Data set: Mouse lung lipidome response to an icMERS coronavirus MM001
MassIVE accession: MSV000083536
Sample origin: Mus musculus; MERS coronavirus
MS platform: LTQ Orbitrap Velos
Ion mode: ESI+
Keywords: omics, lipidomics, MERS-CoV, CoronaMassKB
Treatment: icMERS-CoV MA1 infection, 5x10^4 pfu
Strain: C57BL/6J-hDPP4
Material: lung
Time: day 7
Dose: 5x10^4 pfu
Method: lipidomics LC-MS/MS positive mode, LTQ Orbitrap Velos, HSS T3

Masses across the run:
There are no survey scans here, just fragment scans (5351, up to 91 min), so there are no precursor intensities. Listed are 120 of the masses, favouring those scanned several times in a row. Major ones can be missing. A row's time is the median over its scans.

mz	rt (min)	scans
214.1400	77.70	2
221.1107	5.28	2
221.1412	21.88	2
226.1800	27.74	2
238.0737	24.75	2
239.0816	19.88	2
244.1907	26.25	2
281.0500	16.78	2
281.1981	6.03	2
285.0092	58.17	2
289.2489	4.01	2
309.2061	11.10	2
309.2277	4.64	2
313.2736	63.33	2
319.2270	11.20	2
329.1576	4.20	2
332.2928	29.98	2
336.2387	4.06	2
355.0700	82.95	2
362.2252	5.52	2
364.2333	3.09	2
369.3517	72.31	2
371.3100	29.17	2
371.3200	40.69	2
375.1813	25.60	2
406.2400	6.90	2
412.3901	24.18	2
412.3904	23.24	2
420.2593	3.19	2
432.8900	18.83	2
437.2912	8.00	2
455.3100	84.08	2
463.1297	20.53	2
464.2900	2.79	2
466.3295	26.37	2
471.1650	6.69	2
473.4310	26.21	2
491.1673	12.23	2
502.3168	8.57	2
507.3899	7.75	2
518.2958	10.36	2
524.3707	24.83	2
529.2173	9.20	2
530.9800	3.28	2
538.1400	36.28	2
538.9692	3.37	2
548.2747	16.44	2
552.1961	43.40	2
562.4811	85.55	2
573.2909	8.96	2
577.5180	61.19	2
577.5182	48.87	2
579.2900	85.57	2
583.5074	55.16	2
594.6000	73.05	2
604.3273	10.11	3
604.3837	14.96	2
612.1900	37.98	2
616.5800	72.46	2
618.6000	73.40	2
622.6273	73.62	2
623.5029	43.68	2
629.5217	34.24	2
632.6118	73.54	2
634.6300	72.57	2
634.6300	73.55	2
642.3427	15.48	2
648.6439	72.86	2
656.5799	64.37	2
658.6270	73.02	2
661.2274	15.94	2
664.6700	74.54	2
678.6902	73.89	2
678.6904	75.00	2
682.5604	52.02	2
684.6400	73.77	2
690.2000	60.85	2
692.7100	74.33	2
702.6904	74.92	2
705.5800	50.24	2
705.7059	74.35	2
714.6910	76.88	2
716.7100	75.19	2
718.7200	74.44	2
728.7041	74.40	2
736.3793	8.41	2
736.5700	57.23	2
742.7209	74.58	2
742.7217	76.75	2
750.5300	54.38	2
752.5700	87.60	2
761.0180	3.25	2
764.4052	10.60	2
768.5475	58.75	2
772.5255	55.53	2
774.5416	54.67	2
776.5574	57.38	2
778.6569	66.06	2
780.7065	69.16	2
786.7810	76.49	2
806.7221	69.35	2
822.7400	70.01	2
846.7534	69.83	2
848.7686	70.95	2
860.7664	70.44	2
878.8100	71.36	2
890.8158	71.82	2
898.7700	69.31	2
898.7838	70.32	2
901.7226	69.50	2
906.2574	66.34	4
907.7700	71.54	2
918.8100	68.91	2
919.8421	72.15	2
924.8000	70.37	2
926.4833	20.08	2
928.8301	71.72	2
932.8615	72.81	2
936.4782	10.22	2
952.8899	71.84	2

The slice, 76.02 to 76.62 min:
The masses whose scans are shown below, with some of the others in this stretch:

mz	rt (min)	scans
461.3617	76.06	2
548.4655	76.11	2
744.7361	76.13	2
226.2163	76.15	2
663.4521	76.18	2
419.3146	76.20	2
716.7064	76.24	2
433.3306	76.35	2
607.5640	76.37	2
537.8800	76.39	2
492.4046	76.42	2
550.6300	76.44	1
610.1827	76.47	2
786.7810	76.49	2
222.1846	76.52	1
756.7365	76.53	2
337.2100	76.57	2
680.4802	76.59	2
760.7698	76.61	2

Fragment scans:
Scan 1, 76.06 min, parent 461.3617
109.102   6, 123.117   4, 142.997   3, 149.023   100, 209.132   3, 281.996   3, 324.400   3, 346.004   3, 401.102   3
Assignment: The ion is C29H49O4+. Confidence 0.98.
Fragment ions:
109.102 C8H13+
123.117 C9H15+
149.023 C8H5O3+

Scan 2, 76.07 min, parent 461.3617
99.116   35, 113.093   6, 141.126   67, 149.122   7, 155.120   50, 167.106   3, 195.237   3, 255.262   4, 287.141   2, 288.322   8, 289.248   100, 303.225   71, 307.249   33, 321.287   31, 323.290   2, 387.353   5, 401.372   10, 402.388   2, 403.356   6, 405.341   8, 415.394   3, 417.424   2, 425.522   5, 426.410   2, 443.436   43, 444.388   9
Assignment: The ion is C29H49O4+. This scan alone may not settle the call. Much of the strong signal is not assigned to this ion.

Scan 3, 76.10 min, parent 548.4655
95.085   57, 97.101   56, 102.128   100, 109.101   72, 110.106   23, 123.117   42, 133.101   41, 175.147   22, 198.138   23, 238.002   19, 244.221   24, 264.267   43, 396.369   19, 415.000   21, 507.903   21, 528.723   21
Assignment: Ion formula probably C34H62NO4+. This scan alone may not settle the call. Confidence 0.57.
Fragment ions:
95.085 C7H11+
97.101 C7H13+
102.128 C6H16N+
109.101 C8H13+
123.117 C9H15+
133.101 C10H13+
264.267 C18H34N+

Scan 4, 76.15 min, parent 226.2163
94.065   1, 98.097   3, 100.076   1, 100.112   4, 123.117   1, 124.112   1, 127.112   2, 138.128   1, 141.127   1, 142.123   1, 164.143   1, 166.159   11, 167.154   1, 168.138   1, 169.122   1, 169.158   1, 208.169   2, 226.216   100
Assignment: C14H28NO+; most likely C14H27NO as [M+H]+. No structure assigned. Confidence 0.86.
Fragment ions:
94.065 C6H8N+
98.097 C6H12N+
100.076 C5H10NO+
100.112 C6H14N+
123.117 C9H15+
124.112 C8H14N+
127.112 C8H15O+
138.128 C9H16N+
141.127 C9H17O+
142.123 C8H16NO+
164.143 C11H18N+
166.159 C11H20N+
168.138 C10H18NO+
169.158 C11H21O+
226.216 C14H28NO+ precursor

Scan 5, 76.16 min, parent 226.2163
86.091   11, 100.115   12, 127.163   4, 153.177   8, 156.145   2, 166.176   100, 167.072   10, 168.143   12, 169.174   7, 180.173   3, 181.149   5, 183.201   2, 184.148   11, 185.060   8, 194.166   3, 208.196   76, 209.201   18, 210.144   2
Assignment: The ion is C14H28NO+. This scan alone may not settle the call. Much of the strong signal is not assigned to this ion.

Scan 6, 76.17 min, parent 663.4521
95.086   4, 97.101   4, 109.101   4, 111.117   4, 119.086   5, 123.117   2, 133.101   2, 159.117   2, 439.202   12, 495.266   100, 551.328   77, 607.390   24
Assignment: [M+H]+ of C42H63O4P, probably Tris(2,4-di-tert-butylphenyl)phosphate, CC(C)(C)c1ccc(OP(=O)(Oc2ccc(C(C)(C)C)cc2C(C)(C)C)Oc2ccc(C(C)(C)C)cc2C(C)(C)C)c(C(C)(C)C)c1. Confidence 0.79.
Fragment ions:
119.086 C9H11+
439.202 C26H32O4P+
495.266 C30H40O4P+
551.328 C34H48O4P+
607.390 C38H56O4P+
Structure candidates for C42H63O4P [M+H]+, most likely first:
79% Tris(2,4-di-tert-butylphenyl)phosphate, CC(C)(C)c1ccc(OP(=O)(Oc2ccc(C(C)(C)C)cc2C(C)(C)C)Oc2ccc(C(C)(C)C)cc2C(C)(C)C)c(C(C)(C)C)c1
4% tris(3,5-ditert-butylphenyl) phosphate, CC(C)(C)c1cc(OP(=O)(Oc2cc(C(C)(C)C)cc(C(C)(C)C)c2)Oc2cc(C(C)(C)C)cc(C(C)(C)C)c2)cc(C(C)(C)C)c1
17% not listed

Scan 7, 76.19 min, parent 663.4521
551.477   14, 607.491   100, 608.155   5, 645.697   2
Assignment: The ion is C42H64O4P+. This scan alone may not settle the call. Much of the strong signal is not assigned to this ion.

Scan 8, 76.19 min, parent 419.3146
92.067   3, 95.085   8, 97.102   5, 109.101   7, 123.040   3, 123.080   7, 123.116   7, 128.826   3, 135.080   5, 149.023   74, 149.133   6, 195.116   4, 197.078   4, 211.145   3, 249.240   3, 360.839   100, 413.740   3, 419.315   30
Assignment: C26H43O4+; most likely C26H42O4 as [M+H]+. No structure assigned.

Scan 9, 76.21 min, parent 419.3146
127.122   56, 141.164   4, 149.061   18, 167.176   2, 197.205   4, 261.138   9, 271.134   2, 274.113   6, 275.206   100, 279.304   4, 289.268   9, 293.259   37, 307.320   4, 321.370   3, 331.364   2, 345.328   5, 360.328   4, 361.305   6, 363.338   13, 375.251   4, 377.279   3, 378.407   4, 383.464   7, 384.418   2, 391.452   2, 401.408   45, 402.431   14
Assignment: Ion formula probably C26H43O4+. This scan alone may not settle the call. Much of the strong signal is not assigned to this ion.

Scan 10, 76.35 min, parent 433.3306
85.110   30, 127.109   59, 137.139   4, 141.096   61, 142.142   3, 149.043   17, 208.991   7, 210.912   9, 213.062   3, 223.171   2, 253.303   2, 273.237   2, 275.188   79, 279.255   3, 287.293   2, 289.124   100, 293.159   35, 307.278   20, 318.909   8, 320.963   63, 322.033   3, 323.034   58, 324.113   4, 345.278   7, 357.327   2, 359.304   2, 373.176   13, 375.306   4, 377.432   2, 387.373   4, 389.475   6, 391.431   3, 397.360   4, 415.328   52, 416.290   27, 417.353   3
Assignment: Ion formula probably C27H45O4+. Much of the strong signal is not assigned to this ion.

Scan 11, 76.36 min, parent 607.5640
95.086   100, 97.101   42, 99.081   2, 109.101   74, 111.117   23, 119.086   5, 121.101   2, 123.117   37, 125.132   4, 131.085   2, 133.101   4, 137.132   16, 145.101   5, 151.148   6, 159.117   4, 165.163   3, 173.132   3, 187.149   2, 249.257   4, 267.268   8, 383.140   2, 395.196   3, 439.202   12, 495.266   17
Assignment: The ion is C39H75O4+. Confidence 1.00.
Fragment ions:
95.086 C7H11+
97.101 C7H13+
109.101 C8H13+
111.117 C8H15+
119.086 C9H11+
123.117 C9H15+
125.132 C9H17+
137.132 C10H17+
145.101 C11H13+
151.148 C11H19+
159.117 C12H15+
267.268 C18H35O+

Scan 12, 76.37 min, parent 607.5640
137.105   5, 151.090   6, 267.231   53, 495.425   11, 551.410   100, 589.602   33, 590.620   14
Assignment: The ion is C39H75O4+. This scan alone may not settle the call.

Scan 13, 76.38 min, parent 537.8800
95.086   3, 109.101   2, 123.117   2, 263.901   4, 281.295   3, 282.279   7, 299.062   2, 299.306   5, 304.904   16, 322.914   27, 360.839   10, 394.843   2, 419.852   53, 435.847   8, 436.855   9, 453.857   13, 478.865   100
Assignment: Likely inorganic or metal-containing ion. Confidence 0.80.

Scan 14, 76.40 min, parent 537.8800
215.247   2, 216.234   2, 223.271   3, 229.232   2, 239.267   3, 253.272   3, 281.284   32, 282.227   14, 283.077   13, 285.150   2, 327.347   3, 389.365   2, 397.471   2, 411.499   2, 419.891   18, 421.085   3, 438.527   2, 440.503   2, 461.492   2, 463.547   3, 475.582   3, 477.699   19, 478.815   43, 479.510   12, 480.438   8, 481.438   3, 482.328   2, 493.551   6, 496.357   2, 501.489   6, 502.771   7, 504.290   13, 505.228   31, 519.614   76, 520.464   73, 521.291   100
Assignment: Likely inorganic or metal-containing ion. This scan alone may not settle the call. Confidence 0.78.

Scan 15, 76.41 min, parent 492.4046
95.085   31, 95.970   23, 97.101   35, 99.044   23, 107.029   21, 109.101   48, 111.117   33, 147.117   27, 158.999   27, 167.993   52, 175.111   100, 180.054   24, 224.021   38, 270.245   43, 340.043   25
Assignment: Ion formula probably C30H54NO4+. The call may need more than this one scan. Confidence 0.64.
Fragment ions:
95.085 C7H11+
97.101 C7H13+
99.044 C5H7O2+
109.101 C8H13+
111.117 C8H15+
147.117 C11H15+
175.111 C12H15O+
Structure candidates for C30H50O4 [M+NH4]+, most likely first:
18% eichlerianic acid, C=C(C)C1CCC2(C)C(CCC3C(C4(C)CCC(C(C)(C)O)O4)CCC32C)C1(C)CCC(=O)O
82% not listed

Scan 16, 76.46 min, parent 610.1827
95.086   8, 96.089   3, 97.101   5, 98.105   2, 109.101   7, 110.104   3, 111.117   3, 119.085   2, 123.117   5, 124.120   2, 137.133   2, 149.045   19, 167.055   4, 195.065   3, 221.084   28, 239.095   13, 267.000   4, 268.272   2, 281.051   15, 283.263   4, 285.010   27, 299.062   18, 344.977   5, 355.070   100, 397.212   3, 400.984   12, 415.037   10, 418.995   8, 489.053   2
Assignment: Small ions: 109.101 C8H13+, 95.086 C7H11+.

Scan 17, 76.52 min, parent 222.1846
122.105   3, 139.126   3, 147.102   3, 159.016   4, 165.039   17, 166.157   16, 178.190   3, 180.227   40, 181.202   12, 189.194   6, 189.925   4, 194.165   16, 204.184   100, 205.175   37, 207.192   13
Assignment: Ion formula probably C14H24NO+. Much of the strong signal is not assigned to this ion.

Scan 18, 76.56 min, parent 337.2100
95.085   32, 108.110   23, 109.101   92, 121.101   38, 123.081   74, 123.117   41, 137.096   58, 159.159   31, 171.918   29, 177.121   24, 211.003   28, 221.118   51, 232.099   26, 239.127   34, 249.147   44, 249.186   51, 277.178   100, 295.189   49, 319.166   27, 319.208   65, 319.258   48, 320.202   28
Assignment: Small ions: 123.117 C9H15+, 123.081 C8H11O+, 121.101 C9H13+, 109.101 C8H13+, 95.085 C7H11+.

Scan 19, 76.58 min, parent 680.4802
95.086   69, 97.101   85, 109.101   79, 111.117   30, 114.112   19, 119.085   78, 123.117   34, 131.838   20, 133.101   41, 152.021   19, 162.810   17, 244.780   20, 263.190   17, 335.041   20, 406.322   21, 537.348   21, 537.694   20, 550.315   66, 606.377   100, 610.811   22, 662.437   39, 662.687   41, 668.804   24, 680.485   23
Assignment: Small ions: 133.101 C10H13+, 123.117 C9H15+, 119.085 C9H11+, 111.117 C8H15+, 109.101 C8H13+, 97.101 C7H13+, 95.086 C7H11+.

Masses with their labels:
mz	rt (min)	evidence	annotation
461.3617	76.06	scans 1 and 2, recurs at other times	C29H49O4+ (perhaps background, or a peak's tail)
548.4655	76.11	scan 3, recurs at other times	tentatively C34H62NO4+ (perhaps background, or a peak's tail)
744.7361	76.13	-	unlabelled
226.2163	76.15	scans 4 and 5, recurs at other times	probably C14H27NO [M+H]+ (perhaps background, or a peak's tail)
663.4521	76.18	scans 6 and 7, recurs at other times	likely Tris(2,4-di-tert-butylphenyl)phosphate, C42H63O4P [M+H]+, usually a lab contaminant (perhaps background, or a peak's tail)
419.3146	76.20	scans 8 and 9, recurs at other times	probably C26H42O4 [M+H]+ (perhaps background, or a peak's tail)
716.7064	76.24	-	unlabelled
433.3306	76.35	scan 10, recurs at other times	tentatively C27H45O4+ (the spectrum may be mixed) (perhaps background, or a peak's tail)
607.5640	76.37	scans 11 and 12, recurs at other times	C39H75O4+ (perhaps background, or a peak's tail)
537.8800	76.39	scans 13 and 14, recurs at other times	probably an inorganic or metal-containing ion (perhaps background, or a peak's tail)
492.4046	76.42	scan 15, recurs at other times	tentatively C30H54NO4+ (perhaps background, or a peak's tail)
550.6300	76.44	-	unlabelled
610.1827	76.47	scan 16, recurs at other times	unlabelled (perhaps background, or a peak's tail)
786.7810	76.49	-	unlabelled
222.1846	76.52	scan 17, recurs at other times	tentatively C14H24NO+ (the spectrum may be mixed) (perhaps background, or a peak's tail)
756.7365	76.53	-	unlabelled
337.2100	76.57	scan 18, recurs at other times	unlabelled (perhaps background, or a peak's tail)
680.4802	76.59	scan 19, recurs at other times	unlabelled (perhaps background, or a peak's tail)
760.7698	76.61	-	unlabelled